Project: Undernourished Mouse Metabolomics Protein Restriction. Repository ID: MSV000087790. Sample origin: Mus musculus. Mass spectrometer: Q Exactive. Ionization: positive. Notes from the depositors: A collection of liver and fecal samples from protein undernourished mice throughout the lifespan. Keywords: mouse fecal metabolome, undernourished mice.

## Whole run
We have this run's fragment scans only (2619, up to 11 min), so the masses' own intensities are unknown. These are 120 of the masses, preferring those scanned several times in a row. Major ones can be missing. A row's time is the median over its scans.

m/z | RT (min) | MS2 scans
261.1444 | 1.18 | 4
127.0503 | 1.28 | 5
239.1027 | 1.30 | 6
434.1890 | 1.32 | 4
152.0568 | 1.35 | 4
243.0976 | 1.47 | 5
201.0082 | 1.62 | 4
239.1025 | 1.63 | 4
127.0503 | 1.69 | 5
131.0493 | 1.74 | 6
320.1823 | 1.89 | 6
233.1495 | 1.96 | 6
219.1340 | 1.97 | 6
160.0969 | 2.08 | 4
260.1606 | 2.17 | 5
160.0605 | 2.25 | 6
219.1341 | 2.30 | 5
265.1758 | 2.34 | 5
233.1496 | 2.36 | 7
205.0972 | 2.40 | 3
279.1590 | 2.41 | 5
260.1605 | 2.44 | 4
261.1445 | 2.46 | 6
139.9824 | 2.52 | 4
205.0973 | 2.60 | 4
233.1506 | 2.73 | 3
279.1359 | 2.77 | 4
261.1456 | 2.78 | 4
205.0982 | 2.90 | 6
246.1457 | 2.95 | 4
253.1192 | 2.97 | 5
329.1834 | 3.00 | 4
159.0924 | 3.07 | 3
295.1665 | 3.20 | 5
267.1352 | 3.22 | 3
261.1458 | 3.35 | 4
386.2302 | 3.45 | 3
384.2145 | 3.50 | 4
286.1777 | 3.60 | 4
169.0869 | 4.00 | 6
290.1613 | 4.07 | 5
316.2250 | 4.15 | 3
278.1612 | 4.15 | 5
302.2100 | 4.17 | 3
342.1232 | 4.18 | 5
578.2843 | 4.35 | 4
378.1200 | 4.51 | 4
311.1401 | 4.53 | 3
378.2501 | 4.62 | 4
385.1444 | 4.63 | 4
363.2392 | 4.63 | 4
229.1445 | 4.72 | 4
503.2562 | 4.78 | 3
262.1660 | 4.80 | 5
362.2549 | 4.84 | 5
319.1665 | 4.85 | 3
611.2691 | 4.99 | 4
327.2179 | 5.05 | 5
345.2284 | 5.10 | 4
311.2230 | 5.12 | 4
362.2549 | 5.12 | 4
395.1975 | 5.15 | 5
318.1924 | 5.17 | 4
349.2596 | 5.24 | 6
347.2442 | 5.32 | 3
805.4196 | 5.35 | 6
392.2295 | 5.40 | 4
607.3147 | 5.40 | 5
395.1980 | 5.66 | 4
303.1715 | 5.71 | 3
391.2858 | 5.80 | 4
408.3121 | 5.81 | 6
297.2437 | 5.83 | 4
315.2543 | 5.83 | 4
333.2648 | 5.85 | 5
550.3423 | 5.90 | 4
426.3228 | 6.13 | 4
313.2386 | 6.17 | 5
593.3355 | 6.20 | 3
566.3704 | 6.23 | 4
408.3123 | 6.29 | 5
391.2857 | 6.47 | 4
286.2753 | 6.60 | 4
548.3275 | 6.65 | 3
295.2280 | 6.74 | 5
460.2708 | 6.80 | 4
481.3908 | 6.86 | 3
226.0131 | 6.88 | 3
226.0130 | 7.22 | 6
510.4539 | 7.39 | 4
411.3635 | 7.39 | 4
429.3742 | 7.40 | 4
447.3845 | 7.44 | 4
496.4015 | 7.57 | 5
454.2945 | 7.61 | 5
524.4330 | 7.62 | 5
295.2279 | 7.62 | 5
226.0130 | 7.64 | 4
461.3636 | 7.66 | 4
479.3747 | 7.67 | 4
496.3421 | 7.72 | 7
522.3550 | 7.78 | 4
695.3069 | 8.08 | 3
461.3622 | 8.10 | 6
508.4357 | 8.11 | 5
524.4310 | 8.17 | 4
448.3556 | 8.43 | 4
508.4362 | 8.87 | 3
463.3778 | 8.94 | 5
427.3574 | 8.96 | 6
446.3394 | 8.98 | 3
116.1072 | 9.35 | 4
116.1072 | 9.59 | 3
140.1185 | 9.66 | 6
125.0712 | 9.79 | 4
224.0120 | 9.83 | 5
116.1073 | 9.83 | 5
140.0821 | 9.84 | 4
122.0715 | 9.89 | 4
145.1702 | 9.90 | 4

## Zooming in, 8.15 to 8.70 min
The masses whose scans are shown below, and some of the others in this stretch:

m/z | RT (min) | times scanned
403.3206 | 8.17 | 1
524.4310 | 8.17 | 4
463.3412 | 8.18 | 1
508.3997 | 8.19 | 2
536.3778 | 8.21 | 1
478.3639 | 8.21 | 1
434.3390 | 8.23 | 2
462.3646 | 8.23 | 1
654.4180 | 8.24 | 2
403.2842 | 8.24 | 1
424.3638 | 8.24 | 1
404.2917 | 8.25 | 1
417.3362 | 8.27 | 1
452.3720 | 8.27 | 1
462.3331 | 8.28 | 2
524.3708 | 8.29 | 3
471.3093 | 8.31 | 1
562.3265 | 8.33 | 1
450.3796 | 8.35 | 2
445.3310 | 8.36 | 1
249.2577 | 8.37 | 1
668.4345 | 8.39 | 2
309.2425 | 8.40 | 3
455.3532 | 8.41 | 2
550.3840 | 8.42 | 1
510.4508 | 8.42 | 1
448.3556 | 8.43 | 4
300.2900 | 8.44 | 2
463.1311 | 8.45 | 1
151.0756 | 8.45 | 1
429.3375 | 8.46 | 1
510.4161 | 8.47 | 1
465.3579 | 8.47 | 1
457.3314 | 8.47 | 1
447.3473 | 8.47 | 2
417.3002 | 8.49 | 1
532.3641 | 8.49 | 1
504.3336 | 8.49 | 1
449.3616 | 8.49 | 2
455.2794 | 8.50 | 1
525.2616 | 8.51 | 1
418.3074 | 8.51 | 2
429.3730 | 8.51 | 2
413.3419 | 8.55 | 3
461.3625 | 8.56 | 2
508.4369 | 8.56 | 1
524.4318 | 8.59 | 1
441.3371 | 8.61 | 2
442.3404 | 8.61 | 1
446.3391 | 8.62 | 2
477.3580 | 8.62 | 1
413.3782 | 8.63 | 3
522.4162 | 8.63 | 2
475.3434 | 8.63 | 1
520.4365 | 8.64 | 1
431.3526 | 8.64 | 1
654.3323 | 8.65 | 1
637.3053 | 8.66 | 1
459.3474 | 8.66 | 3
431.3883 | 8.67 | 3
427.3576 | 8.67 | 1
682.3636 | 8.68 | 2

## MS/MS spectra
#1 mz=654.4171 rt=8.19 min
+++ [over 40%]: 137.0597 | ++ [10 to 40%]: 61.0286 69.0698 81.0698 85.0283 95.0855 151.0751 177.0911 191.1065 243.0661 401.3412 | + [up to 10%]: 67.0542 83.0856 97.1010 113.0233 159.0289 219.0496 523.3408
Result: Tentative formulas, best first: C42H56NO5+, score 0.11. Small ions: 97.1010 C7H13+, 83.0856 C6H11+, 69.0698 C5H9+, 61.0286 C2H5O2+.

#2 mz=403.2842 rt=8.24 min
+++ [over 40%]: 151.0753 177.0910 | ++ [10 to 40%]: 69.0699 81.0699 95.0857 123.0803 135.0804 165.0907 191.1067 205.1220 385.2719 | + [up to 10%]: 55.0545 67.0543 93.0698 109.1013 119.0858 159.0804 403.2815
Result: The ion is C25H39O4+. Class: Prenol lipids.
Peak formulas, by exact mass:
  403.2815 precursor
  385.2719 C25H37O3+ loss of H2O
  205.1220 C13H17O2+
  191.1067 C12H15O2+
  177.0910 C11H13O2+
  165.0907 C10H13O2+
  159.0804 C11H11O+
  151.0753 C9H11O2+
  135.0804 C9H11O+
  123.0803 C8H11O+
  119.0858 C9H11+
  109.1013 C8H13+
  95.0857 C7H11+
  93.0698 C7H9+
  81.0699 C6H9+
  69.0699 C5H9+
  67.0543 C5H7+
  55.0545 C4H7+

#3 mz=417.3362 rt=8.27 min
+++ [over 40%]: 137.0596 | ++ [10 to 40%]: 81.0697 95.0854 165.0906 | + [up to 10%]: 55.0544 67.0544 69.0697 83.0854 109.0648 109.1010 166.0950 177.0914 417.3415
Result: The ion is C27H45O3+.
Peak formulas, by exact mass:
  417.3415 precursor
  177.0914 C11H13O2+
  165.0906 C10H13O2+
  137.0596 C8H9O2+
  109.1010 C8H13+
  109.0648 C7H9O+
  95.0854 C7H11+
  83.0854 C6H11+
  81.0697 C6H9+
  69.0697 C5H9+
  67.0544 C5H7+
  55.0544 C4H7+

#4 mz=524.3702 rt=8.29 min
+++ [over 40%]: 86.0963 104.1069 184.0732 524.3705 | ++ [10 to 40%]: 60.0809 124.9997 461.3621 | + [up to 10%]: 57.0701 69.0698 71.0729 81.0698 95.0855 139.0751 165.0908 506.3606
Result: Fragments are those of a lysophosphatidylcholine. Mass fits LPC 18:0, C26H54NO7P, as [M+H]+.
Peak formulas, by exact mass:
  524.3705 precursor
  506.3606 C26H53NO6P+ loss of H2O
  184.0732 C5H15NO4P+
  165.0908 C10H13O2+
  139.0751 C8H11O2+
  124.9997 C2H6O4P+
  104.1069 C5H14NO+
  95.0855 C7H11+
  86.0963 C5H12N+
  81.0698 C6H9+
  69.0698 C5H9+
  60.0809 C3H10N+
  57.0701 C4H9+

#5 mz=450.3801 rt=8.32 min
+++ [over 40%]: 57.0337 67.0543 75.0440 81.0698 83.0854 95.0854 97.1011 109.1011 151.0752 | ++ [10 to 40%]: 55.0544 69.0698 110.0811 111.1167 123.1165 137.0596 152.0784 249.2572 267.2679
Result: Likely formula C24H48O6 ([M+NH4]+, ion C24H52NO6+).
Peak formulas, by exact mass:
  151.0752 C9H11O2+
  137.0596 C8H9O2+
  123.1165 C9H15+
  111.1167 C8H15+
  109.1011 C8H13+
  97.1011 C7H13+
  95.0854 C7H11+
  83.0854 C6H11+
  81.0698 C6H9+
  75.0440 C3H7O2+
  69.0698 C5H9+
  67.0543 C5H7+
  57.0337 C3H5O+
  55.0544 C4H7+

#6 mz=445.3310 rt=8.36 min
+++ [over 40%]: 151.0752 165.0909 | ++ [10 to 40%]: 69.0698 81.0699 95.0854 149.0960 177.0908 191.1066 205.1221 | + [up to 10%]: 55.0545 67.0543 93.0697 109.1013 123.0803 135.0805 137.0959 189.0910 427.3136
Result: The ion is C28H45O4+.
Peak formulas, by exact mass:
  205.1221 C13H17O2+
  191.1066 C12H15O2+
  189.0910 C12H13O2+
  177.0908 C11H13O2+
  165.0909 C10H13O2+
  151.0752 C9H11O2+
  149.0960 C10H13O+
  137.0959 C9H13O+
  135.0805 C9H11O+
  123.0803 C8H11O+
  109.1013 C8H13+
  95.0854 C7H11+
  93.0697 C7H9+
  81.0699 C6H9+
  69.0698 C5H9+
  67.0543 C5H7+
  55.0545 C4H7+

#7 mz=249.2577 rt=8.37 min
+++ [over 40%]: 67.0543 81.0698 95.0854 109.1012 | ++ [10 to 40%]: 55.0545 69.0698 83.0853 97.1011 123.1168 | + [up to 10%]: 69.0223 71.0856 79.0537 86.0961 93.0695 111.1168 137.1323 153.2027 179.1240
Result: Tentative composition C18H33+. This scan alone may not settle the call.
Peak formulas, by exact mass:
  137.1323 C10H17+
  123.1168 C9H15+
  111.1168 C8H15+
  109.1012 C8H13+
  97.1011 C7H13+
  95.0854 C7H11+
  93.0695 C7H9+
  83.0853 C6H11+
  81.0698 C6H9+
  79.0537 C6H7+
  71.0856 C5H11+
  69.0698 C5H9+
  67.0543 C5H7+
  55.0545 C4H7+

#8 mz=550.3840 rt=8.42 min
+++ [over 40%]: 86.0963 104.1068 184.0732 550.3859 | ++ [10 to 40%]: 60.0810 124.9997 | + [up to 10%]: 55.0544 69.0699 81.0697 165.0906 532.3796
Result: The ion is C28H57NO7P+.
Peak formulas, by exact mass:
  550.3859 precursor
  532.3796 C28H55NO6P+ loss of H2O
  184.0732 C5H15NO4P+
  165.0906 C10H13O2+
  124.9997 C2H6O4P+
  104.1068 C5H14NO+
  86.0963 C5H12N+
  81.0697 C6H9+
  69.0699 C5H9+
  60.0810 C3H10N+
  55.0544 C4H7+

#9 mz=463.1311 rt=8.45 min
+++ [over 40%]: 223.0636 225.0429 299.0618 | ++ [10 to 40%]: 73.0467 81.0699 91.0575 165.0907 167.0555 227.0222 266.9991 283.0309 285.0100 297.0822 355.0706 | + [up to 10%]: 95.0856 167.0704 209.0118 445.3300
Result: Reads as siloxane background ion.

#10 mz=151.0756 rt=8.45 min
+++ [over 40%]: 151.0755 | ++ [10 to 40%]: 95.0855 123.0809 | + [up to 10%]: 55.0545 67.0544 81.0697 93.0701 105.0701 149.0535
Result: The ion is C9H11O2+. Possibly formed in the source.
Peak formulas, by exact mass:
  151.0755 precursor
  123.0809 C8H11O+ loss of CO
  105.0701 C8H9+ loss of CH2O2
  95.0855 C7H11+ loss of C2O2
  93.0701 C7H9+ loss of C2H2O2
  81.0697 C6H9+ loss of C3H2O2
  67.0544 C5H7+ loss of C4H4O2
  55.0545 C4H7+ loss of C5H4O2

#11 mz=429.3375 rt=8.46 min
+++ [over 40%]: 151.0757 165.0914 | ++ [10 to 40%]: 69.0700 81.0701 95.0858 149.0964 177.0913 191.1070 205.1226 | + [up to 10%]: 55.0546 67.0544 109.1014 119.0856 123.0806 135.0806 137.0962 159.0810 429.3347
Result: The ion is C28H45O3+.
Peak formulas, by exact mass:
  429.3347 precursor
  205.1226 C13H17O2+
  191.1070 C12H15O2+
  177.0913 C11H13O2+
  165.0914 C10H13O2+
  159.0810 C11H11O+
  151.0757 C9H11O2+
  149.0964 C10H13O+
  137.0962 C9H13O+
  135.0806 C9H11O+
  123.0806 C8H11O+
  119.0856 C9H11+
  109.1014 C8H13+
  95.0858 C7H11+
  81.0701 C6H9+
  69.0700 C5H9+
  67.0544 C5H7+
  55.0546 C4H7+

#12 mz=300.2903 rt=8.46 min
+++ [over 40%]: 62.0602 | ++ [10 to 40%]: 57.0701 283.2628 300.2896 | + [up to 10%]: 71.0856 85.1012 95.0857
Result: [M+H]+ of Palmitoylethanolamide (C18H37NO2); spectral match. C(CCCCCCCC)CCCCCCC(=O)NCCO In shorthand, NAE 16:0. The spectrum does not place double bonds or branches. (Organic acids and derivatives > Carboximidic acids and derivatives).
Peak formulas, by exact mass:
  300.2896 precursor
  283.2628 C18H35O2+ loss of NH3
  95.0857 C7H11+
  85.1012 C6H13+
  71.0856 C5H11+
  62.0602 C2H8NO+
  57.0701 C4H9+

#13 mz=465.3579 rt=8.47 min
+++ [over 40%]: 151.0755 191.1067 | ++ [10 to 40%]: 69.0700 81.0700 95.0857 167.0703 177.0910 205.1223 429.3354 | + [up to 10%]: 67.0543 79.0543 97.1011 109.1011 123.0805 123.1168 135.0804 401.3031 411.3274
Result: Likely formula C28H48O5 ([M+H]+, ion C28H49O5+).
Peak formulas, by exact mass:
  429.3354 C28H45O3+ loss of 2 H2O
  411.3274 C28H43O2+ loss of 3 H2O
  401.3031 C26H41O3+
  205.1223 C13H17O2+
  191.1067 C12H15O2+
  177.0910 C11H13O2+
  167.0703 C9H11O3+
  151.0755 C9H11O2+
  135.0804 C9H11O+
  123.1168 C9H15+
  123.0805 C8H11O+
  109.1011 C8H13+
  97.1011 C7H13+
  95.0857 C7H11+
  81.0700 C6H9+
  79.0543 C6H7+
  69.0700 C5H9+
  67.0543 C5H7+
Structure candidates for C28H48O5 [M+H]+, most likely first:
  Cc1c(O)cc2c(c1C)OC(C)(CCCC(C)CCCC(C)(O)CCC(O)C(C)(C)O)CC2 (in silico), p=0.13
  Cc1cc(O)c(C)c(CCC(C)(O)CCCC(C)CCCC(C)CCCC(C)C(=O)O)c1O (in silico), p=0.04
  other, p=0.83

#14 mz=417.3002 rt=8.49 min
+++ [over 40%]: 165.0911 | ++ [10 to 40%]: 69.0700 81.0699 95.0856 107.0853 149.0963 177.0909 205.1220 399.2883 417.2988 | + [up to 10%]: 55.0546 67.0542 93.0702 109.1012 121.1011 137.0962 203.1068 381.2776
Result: Likely formula C26H40O4 ([M+H]+, ion C26H41O4+). Class: Prenol lipids.
Peak formulas, by exact mass:
  417.2988 precursor
  399.2883 C26H39O3+ loss of H2O
  381.2776 C26H37O2+ loss of 2 H2O
  205.1220 C13H17O2+
  203.1068 C13H15O2+
  177.0909 C11H13O2+
  165.0911 C10H13O2+
  149.0963 C10H13O+
  137.0962 C9H13O+
  121.1011 C9H13+
  109.1012 C8H13+
  107.0853 C8H11+
  95.0856 C7H11+
  93.0702 C7H9+
  81.0699 C6H9+
  69.0700 C5H9+
  67.0542 C5H7+
  55.0546 C4H7+
Structure candidates for C26H40O4 [M+H]+, most likely first:
  CC(=CCCCCC(C)C(=O)O)CCCC1(C)CCc2c(C)c(O)c(C)c(C)c2O1, p=0.08
  CC(=CCCC(C)CCCC1(C)CCc2c(C)c(O)c(C)c(C)c2O1)CCC(=O)O (in silico), p=0.05
  other, p=0.87

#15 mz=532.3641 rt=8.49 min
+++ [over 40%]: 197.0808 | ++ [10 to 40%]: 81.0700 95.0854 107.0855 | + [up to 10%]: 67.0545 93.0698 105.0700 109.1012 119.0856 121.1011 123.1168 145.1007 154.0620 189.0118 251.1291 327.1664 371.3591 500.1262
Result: Likely formula C31H46O6 ([M+NH4]+, ion C31H50NO6+).
Peak formulas, by exact mass:
  251.1291 C14H19O4+
  197.0808 C10H13O4+
  145.1007 C11H13+
  123.1168 C9H15+
  121.1011 C9H13+
  119.0856 C9H11+
  109.1012 C8H13+
  107.0855 C8H11+
  105.0700 C8H9+
  95.0854 C7H11+
  93.0698 C7H9+
  81.0700 C6H9+
  67.0545 C5H7+

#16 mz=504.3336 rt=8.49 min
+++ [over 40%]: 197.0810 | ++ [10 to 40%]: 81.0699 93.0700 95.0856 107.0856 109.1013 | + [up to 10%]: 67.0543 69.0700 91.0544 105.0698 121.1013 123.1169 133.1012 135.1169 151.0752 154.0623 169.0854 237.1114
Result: Likely formula C29H42O6 ([M+NH4]+, ion C29H46NO6+).
Peak formulas, by exact mass:
  237.1114 C13H17O4+
  197.0810 C10H13O4+
  169.0854 C9H13O3+
  151.0752 C9H11O2+
  135.1169 C10H15+
  133.1012 C10H13+
  123.1169 C9H15+
  121.1013 C9H13+
  109.1013 C8H13+
  107.0856 C8H11+
  105.0698 C8H9+
  95.0856 C7H11+
  93.0700 C7H9+
  91.0544 C7H7+
  81.0699 C6H9+
  69.0700 C5H9+
  67.0543 C5H7+

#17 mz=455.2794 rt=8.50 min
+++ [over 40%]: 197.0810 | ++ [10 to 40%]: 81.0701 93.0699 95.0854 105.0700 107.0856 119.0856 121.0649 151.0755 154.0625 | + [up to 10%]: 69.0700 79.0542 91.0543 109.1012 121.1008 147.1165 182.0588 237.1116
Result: Tentative formulas, best first: C28H39O5+, score 0.36; C21H44O8P+, score 0.19. Small ions: 81.0701 C6H9+, 69.0700 C5H9+.

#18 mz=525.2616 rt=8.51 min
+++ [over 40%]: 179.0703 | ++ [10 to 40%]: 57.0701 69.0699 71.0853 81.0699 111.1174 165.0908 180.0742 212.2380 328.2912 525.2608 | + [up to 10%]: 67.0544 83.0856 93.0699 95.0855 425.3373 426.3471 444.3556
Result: Appears at about the same time as scan 16, and together they fit one molecule, C29H42O6, as [M+NH4]+ there and [M+K]+ here. So this ion is probably C29H42KO6+.
Peak formulas, by exact mass:
  525.2608 precursor
  179.0703 C10H11O3+
  165.0908 C10H13O2+
  111.1174 C8H15+
  95.0855 C7H11+
  93.0699 C7H9+
  83.0856 C6H11+
  81.0699 C6H9+
  71.0853 C5H11+
  69.0699 C5H9+
  67.0544 C5H7+
  57.0701 C4H9+

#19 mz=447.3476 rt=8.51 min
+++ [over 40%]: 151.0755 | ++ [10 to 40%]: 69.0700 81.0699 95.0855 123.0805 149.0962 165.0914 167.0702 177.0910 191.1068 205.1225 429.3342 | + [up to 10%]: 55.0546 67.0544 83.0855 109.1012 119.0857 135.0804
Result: Elutes with scan 13, and the two masses fit one molecule, C28H48O5, as [M+H]+ there and [M+H-H2O]+ here. The ion is then C28H47O4+.
Peak formulas, by exact mass:
  429.3342 C28H45O3+ loss of H2O
  205.1225 C13H17O2+
  191.1068 C12H15O2+
  177.0910 C11H13O2+
  167.0702 C9H11O3+
  165.0914 C10H13O2+
  151.0755 C9H11O2+
  149.0962 C10H13O+
  135.0804 C9H11O+
  123.0805 C8H11O+
  119.0857 C9H11+
  109.1012 C8H13+
  95.0855 C7H11+
  83.0855 C6H11+
  81.0699 C6H9+
  69.0700 C5H9+
  67.0544 C5H7+
  55.0546 C4H7+

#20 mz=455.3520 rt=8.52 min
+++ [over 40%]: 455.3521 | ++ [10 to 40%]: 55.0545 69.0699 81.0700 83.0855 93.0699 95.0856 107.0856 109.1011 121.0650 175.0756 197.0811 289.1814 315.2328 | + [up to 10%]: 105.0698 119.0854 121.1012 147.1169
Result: The ion is C30H47O3+.
Peak formulas, by exact mass:
  455.3521 precursor
  315.2328 C21H31O2+
  289.1814 C18H25O3+
  175.0756 C11H11O2+
  147.1169 C11H15+
  121.1012 C9H13+
  121.0650 C8H9O+
  119.0854 C9H11+
  109.1011 C8H13+
  107.0856 C8H11+
  105.0698 C8H9+
  95.0856 C7H11+
  93.0699 C7H9+
  83.0855 C6H11+
  81.0700 C6H9+
  69.0699 C5H9+
  55.0545 C4H7+

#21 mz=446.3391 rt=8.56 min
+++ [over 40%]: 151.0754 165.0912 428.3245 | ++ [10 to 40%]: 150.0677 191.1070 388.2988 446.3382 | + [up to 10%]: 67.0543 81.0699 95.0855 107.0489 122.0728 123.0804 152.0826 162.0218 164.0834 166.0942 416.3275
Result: Tentative formulas, best first: C26H44N3O3+, score 0.77. If right, neutral C26H43N3O3, [M+H]+. Under C26H44N3O3+: peaks explained: 428.3245 C26H42N3O2+, 416.3275 C25H42N3O2+, 388.2988 C23H38N3O2+, 191.1070 C12H15O2+, 165.0912 C10H13O2+, 152.0826 C7H10N3O+, 151.0754 C9H11O2+, 123.0804 C8H11O+, 107.0489 C7H7O+, 95.0855 C7H11+, 81.0699 C6H9+, 67.0543 C5H7+.

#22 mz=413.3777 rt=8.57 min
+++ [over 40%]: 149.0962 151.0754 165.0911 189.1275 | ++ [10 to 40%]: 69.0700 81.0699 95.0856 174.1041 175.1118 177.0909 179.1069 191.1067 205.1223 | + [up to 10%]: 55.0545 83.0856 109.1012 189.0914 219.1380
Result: [M+H-H2O]+ of C29H50O2; a weak lead is alpha-Tocopherol, Cc1c(C)c2c(c(C)c1O)CCC(C)(CCCC(C)CCCC(C)CCCC(C)C)O2 or something close to it.
Peak formulas, by exact mass:
  189.1275 C13H17O+
  175.1118 C12H15O+
  149.0962 C10H13O+
  109.1012 C8H13+
  95.0856 C7H11+
  83.0856 C6H11+
  81.0699 C6H9+
  69.0700 C5H9+
  55.0545 C4H7+

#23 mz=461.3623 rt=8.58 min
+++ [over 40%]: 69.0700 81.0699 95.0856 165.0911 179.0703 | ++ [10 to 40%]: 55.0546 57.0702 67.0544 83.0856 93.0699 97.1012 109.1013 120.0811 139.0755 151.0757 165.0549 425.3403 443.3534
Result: Mass differences fit H2O to 443.3534, 2 H2O to 425.3403. Small ions: 120.0811 C8H10N+, 97.1012 C7H13+, 83.0856 C6H11+, 69.0700 C5H9+, 67.0544 C5H7+, 57.0702 C4H9+, 55.0546 C4H7+. Often a marker: 120.0811 (phenylalanine immonium); isomers are possible.

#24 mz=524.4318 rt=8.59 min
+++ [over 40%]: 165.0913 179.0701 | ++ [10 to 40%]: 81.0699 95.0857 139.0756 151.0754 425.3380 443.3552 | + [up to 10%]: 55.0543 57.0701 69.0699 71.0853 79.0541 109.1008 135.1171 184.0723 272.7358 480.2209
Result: The ion is C31H58NO5+.
Peak formulas, by exact mass:
  443.3552 C29H47O3+
  179.0701 C10H11O3+
  165.0913 C10H13O2+
  151.0754 C9H11O2+
  139.0756 C8H11O2+
  135.1171 C10H15+
  109.1008 C8H13+
  95.0857 C7H11+
  81.0699 C6H9+
  79.0541 C6H7+
  71.0853 C5H11+
  69.0699 C5H9+
  57.0701 C4H9+
  55.0543 C4H7+

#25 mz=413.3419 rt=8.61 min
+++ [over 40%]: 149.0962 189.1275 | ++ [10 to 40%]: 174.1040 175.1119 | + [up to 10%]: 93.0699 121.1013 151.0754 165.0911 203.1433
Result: Tentative composition C28H45O2+. This scan alone may not settle the call.
Peak formulas, by exact mass:
  203.1433 C14H19O+
  189.1275 C13H17O+
  175.1119 C12H15O+
  165.0911 C10H13O2+
  151.0754 C9H11O2+
  149.0962 C10H13O+
  121.1013 C9H13+
  93.0699 C7H9+
Structure candidates for C28H44O2 [M+H]+, most likely first:
  CC(C)=CCCC(C)CCCC(C)=CCCC1(C)CCc2cc(O)c(C)c(C)c2O1, p=0.17
  CC(=CCCC1(C)CCc2c(C)c(O)cc(C)c2O1)CCC=C(C)CCCC(C)C, p=0.13
  C=CC(C(C)CCC=C(C)CCCC(C)C)C1(C)CCc2c(C)c(O)cc(C)c2O1, p=0.03
  other, p=0.67

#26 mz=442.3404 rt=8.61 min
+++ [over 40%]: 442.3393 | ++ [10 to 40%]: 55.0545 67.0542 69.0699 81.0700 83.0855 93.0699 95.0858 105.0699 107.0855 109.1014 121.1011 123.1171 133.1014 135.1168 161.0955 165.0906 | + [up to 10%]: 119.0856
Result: Small ions: 133.1014 C10H13+, 95.0858 C7H11+, 83.0855 C6H11+, 81.0700 C6H9+, 69.0699 C5H9+, 55.0545 C4H7+.

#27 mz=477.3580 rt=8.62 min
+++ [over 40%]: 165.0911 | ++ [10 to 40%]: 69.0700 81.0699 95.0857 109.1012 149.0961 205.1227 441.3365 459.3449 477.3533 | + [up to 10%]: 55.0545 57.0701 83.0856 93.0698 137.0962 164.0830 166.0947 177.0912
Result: The ion is C29H49O5+. Class: Prenol lipids.
Peak formulas, by exact mass:
  477.3533 precursor
  459.3449 C29H47O4+ loss of H2O
  441.3365 C29H45O3+ loss of 2 H2O
  205.1227 C13H17O2+
  177.0912 C11H13O2+
  165.0911 C10H13O2+
  149.0961 C10H13O+
  137.0962 C9H13O+
  109.1012 C8H13+
  95.0857 C7H11+
  93.0698 C7H9+
  83.0856 C6H11+
  81.0699 C6H9+
  69.0700 C5H9+
  57.0701 C4H9+
  55.0545 C4H7+

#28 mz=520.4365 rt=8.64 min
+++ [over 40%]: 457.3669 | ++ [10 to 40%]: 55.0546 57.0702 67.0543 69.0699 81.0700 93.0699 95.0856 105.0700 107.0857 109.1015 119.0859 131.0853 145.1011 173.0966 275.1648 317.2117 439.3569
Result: Likely formula C32H54O4 ([M+NH4]+, ion C32H58NO4+).
Peak formulas, by exact mass:
  457.3669 C30H49O3+
  439.3569 C30H47O2+
  275.1648 C17H23O3+
  173.0966 C12H13O+
  145.1011 C11H13+
  131.0853 C10H11+
  119.0859 C9H11+
  109.1015 C8H13+
  107.0857 C8H11+
  105.0700 C8H9+
  95.0856 C7H11+
  93.0699 C7H9+
  81.0700 C6H9+
  69.0699 C5H9+
  67.0543 C5H7+
  57.0702 C4H9+
  55.0546 C4H7+
Structure candidates for C32H54O4 [M+NH4]+, most likely first:
  diethyl 3,5-didecylbenzene-1,2-dicarboxylate, CCCCCCCCCCc1cc(CCCCCCCCCC)c(C(=O)OCC)c(C(=O)OCC)c1, p=0.14
  other, p=0.86

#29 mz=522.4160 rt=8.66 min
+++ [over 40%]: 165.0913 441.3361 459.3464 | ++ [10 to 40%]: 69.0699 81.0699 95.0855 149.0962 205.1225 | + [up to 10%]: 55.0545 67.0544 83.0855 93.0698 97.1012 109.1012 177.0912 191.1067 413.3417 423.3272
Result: Likely formula C31H52O5 ([M+NH4]+, ion C31H56NO5+). Class: Prenol lipids.
Peak formulas, by exact mass:
  459.3464 C29H47O4+
  441.3361 C29H45O3+
  423.3272 C29H43O2+
  413.3417 C28H45O2+
  205.1225 C13H17O2+
  191.1067 C12H15O2+
  177.0912 C11H13O2+
  165.0913 C10H13O2+
  149.0962 C10H13O+
  109.1012 C8H13+
  97.1012 C7H13+
  95.0855 C7H11+
  93.0698 C7H9+
  83.0855 C6H11+
  81.0699 C6H9+
  69.0699 C5H9+
  67.0544 C5H7+
  55.0545 C4H7+

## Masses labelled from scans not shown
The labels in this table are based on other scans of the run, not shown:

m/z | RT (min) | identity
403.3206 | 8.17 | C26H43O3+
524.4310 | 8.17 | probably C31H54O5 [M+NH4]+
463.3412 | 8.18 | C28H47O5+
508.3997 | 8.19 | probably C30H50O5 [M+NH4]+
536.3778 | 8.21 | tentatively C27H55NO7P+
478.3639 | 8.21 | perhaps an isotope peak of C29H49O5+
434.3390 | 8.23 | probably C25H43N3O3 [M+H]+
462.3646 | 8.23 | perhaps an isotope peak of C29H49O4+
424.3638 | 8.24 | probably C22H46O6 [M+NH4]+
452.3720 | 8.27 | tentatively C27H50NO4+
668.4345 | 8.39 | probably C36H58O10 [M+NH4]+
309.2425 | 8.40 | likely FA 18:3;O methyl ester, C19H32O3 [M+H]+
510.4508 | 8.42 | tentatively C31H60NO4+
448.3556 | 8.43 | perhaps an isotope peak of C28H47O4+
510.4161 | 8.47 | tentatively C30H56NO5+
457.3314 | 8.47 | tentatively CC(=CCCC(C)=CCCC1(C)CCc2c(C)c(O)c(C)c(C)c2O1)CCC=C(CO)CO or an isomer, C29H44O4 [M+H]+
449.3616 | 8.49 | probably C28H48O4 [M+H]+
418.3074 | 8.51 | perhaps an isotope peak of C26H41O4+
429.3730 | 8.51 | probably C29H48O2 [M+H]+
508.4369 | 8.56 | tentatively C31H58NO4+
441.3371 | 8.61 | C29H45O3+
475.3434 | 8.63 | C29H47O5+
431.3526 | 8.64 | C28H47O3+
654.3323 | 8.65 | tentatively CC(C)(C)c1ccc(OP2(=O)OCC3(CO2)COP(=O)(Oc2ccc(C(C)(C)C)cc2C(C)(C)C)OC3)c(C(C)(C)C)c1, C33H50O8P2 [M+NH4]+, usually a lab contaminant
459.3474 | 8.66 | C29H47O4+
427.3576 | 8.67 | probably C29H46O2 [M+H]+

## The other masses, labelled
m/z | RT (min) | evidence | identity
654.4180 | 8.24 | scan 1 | no label
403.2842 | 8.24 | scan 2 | C25H39O4+
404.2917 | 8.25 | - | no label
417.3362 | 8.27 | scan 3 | C27H45O3+
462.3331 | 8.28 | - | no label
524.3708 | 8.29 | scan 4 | LPC 18:0, C26H54NO7P [M+H]+
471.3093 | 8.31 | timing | probably [M+K]+ of the molecule that gives 450.3796 (C24H48O6)
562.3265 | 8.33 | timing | probably [M+K]+ of the molecule that gives 524.3708 (LPC 18:0)
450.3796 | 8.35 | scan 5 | probably C24H48O6 [M+NH4]+
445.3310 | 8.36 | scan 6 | C28H45O4+
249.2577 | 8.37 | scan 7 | tentatively C18H33+
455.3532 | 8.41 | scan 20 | C30H47O3+
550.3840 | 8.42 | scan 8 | C28H57NO7P+
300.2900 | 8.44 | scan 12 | putatively Palmitoylethanolamide or an isomer, C18H37NO2 [M+H]+
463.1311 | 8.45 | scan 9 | probably a siloxane background ion
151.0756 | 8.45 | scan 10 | C9H11O2+
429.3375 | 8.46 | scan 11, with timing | probably [M+H-2H2O]+ of the molecule that gives 465.3579 (C28H48O5)
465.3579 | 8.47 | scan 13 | probably C28H48O5 [M+H]+
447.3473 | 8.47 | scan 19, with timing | probably [M+H-H2O]+ of the molecule that gives 465.3579 (C28H48O5)
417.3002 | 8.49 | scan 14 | probably C26H40O4 [M+H]+
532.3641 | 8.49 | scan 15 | probably C31H46O6 [M+NH4]+
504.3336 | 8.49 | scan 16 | probably C29H42O6 [M+NH4]+
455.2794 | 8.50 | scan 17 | no label
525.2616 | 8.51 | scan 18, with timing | probably [M+K]+ of the molecule that gives 504.3336 (C29H42O6)
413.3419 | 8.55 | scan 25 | tentatively C28H45O2+
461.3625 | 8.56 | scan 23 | no label
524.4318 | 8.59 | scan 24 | C31H58NO5+
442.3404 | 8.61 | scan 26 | no label
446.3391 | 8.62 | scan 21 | no label
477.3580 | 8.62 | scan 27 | C29H49O5+
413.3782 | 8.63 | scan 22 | tentatively alpha-Tocopherol or an isomer, C29H50O2 [M+H-H2O]+
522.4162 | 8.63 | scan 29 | probably C31H52O5 [M+NH4]+
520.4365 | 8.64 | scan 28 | probably C32H54O4 [M+NH4]+
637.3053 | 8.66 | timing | probably [M+H]+ of the molecule that gives 654.3323 (C33H50O8P2), usually a lab contaminant
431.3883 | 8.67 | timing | probably [M+H]+ of the molecule that gives 413.3782 (tentatively alpha-Tocopherol or an isomer)
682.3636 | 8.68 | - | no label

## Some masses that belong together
- At 8.29 min, 2 masses probably come from one molecule, LPC 18:0 (C26H54NO7P): 524.3708 [M+H]+ and 562.3265 [M+K]+.
- At 8.35 min, 2 masses probably come from one molecule, C24H48O6: 450.3796 [M+NH4]+ and 471.3093 [M+K]+.
- At 8.47 min, 3 masses probably come from one molecule, C28H48O5: 465.3579 [M+H]+, 447.3473 [M+H-H2O]+ and 429.3375 [M+H-2H2O]+.
- At 8.49 min, 2 masses probably come from one molecule, C29H42O6: 504.3336 [M+NH4]+ and 525.2616 [M+K]+.
- At 8.63 min, 2 masses probably come from one molecule, tentatively alpha-Tocopherol or an isomer (C29H50O2): 413.3782 [M+H-H2O]+ and 431.3883 [M+H]+.
- At 8.65 min, 2 masses probably come from one molecule, tentatively CC(C)(C)c1ccc(OP2(=O)OCC3(CO2)COP(=O)(Oc2ccc(C(C)(C)C)cc2C(C)(C)C)OC3)c(C(C)(C)C)c1 (C33H50O8P2), usually a lab contaminant: 654.3323 [M+NH4]+ and 637.3053 [M+H]+.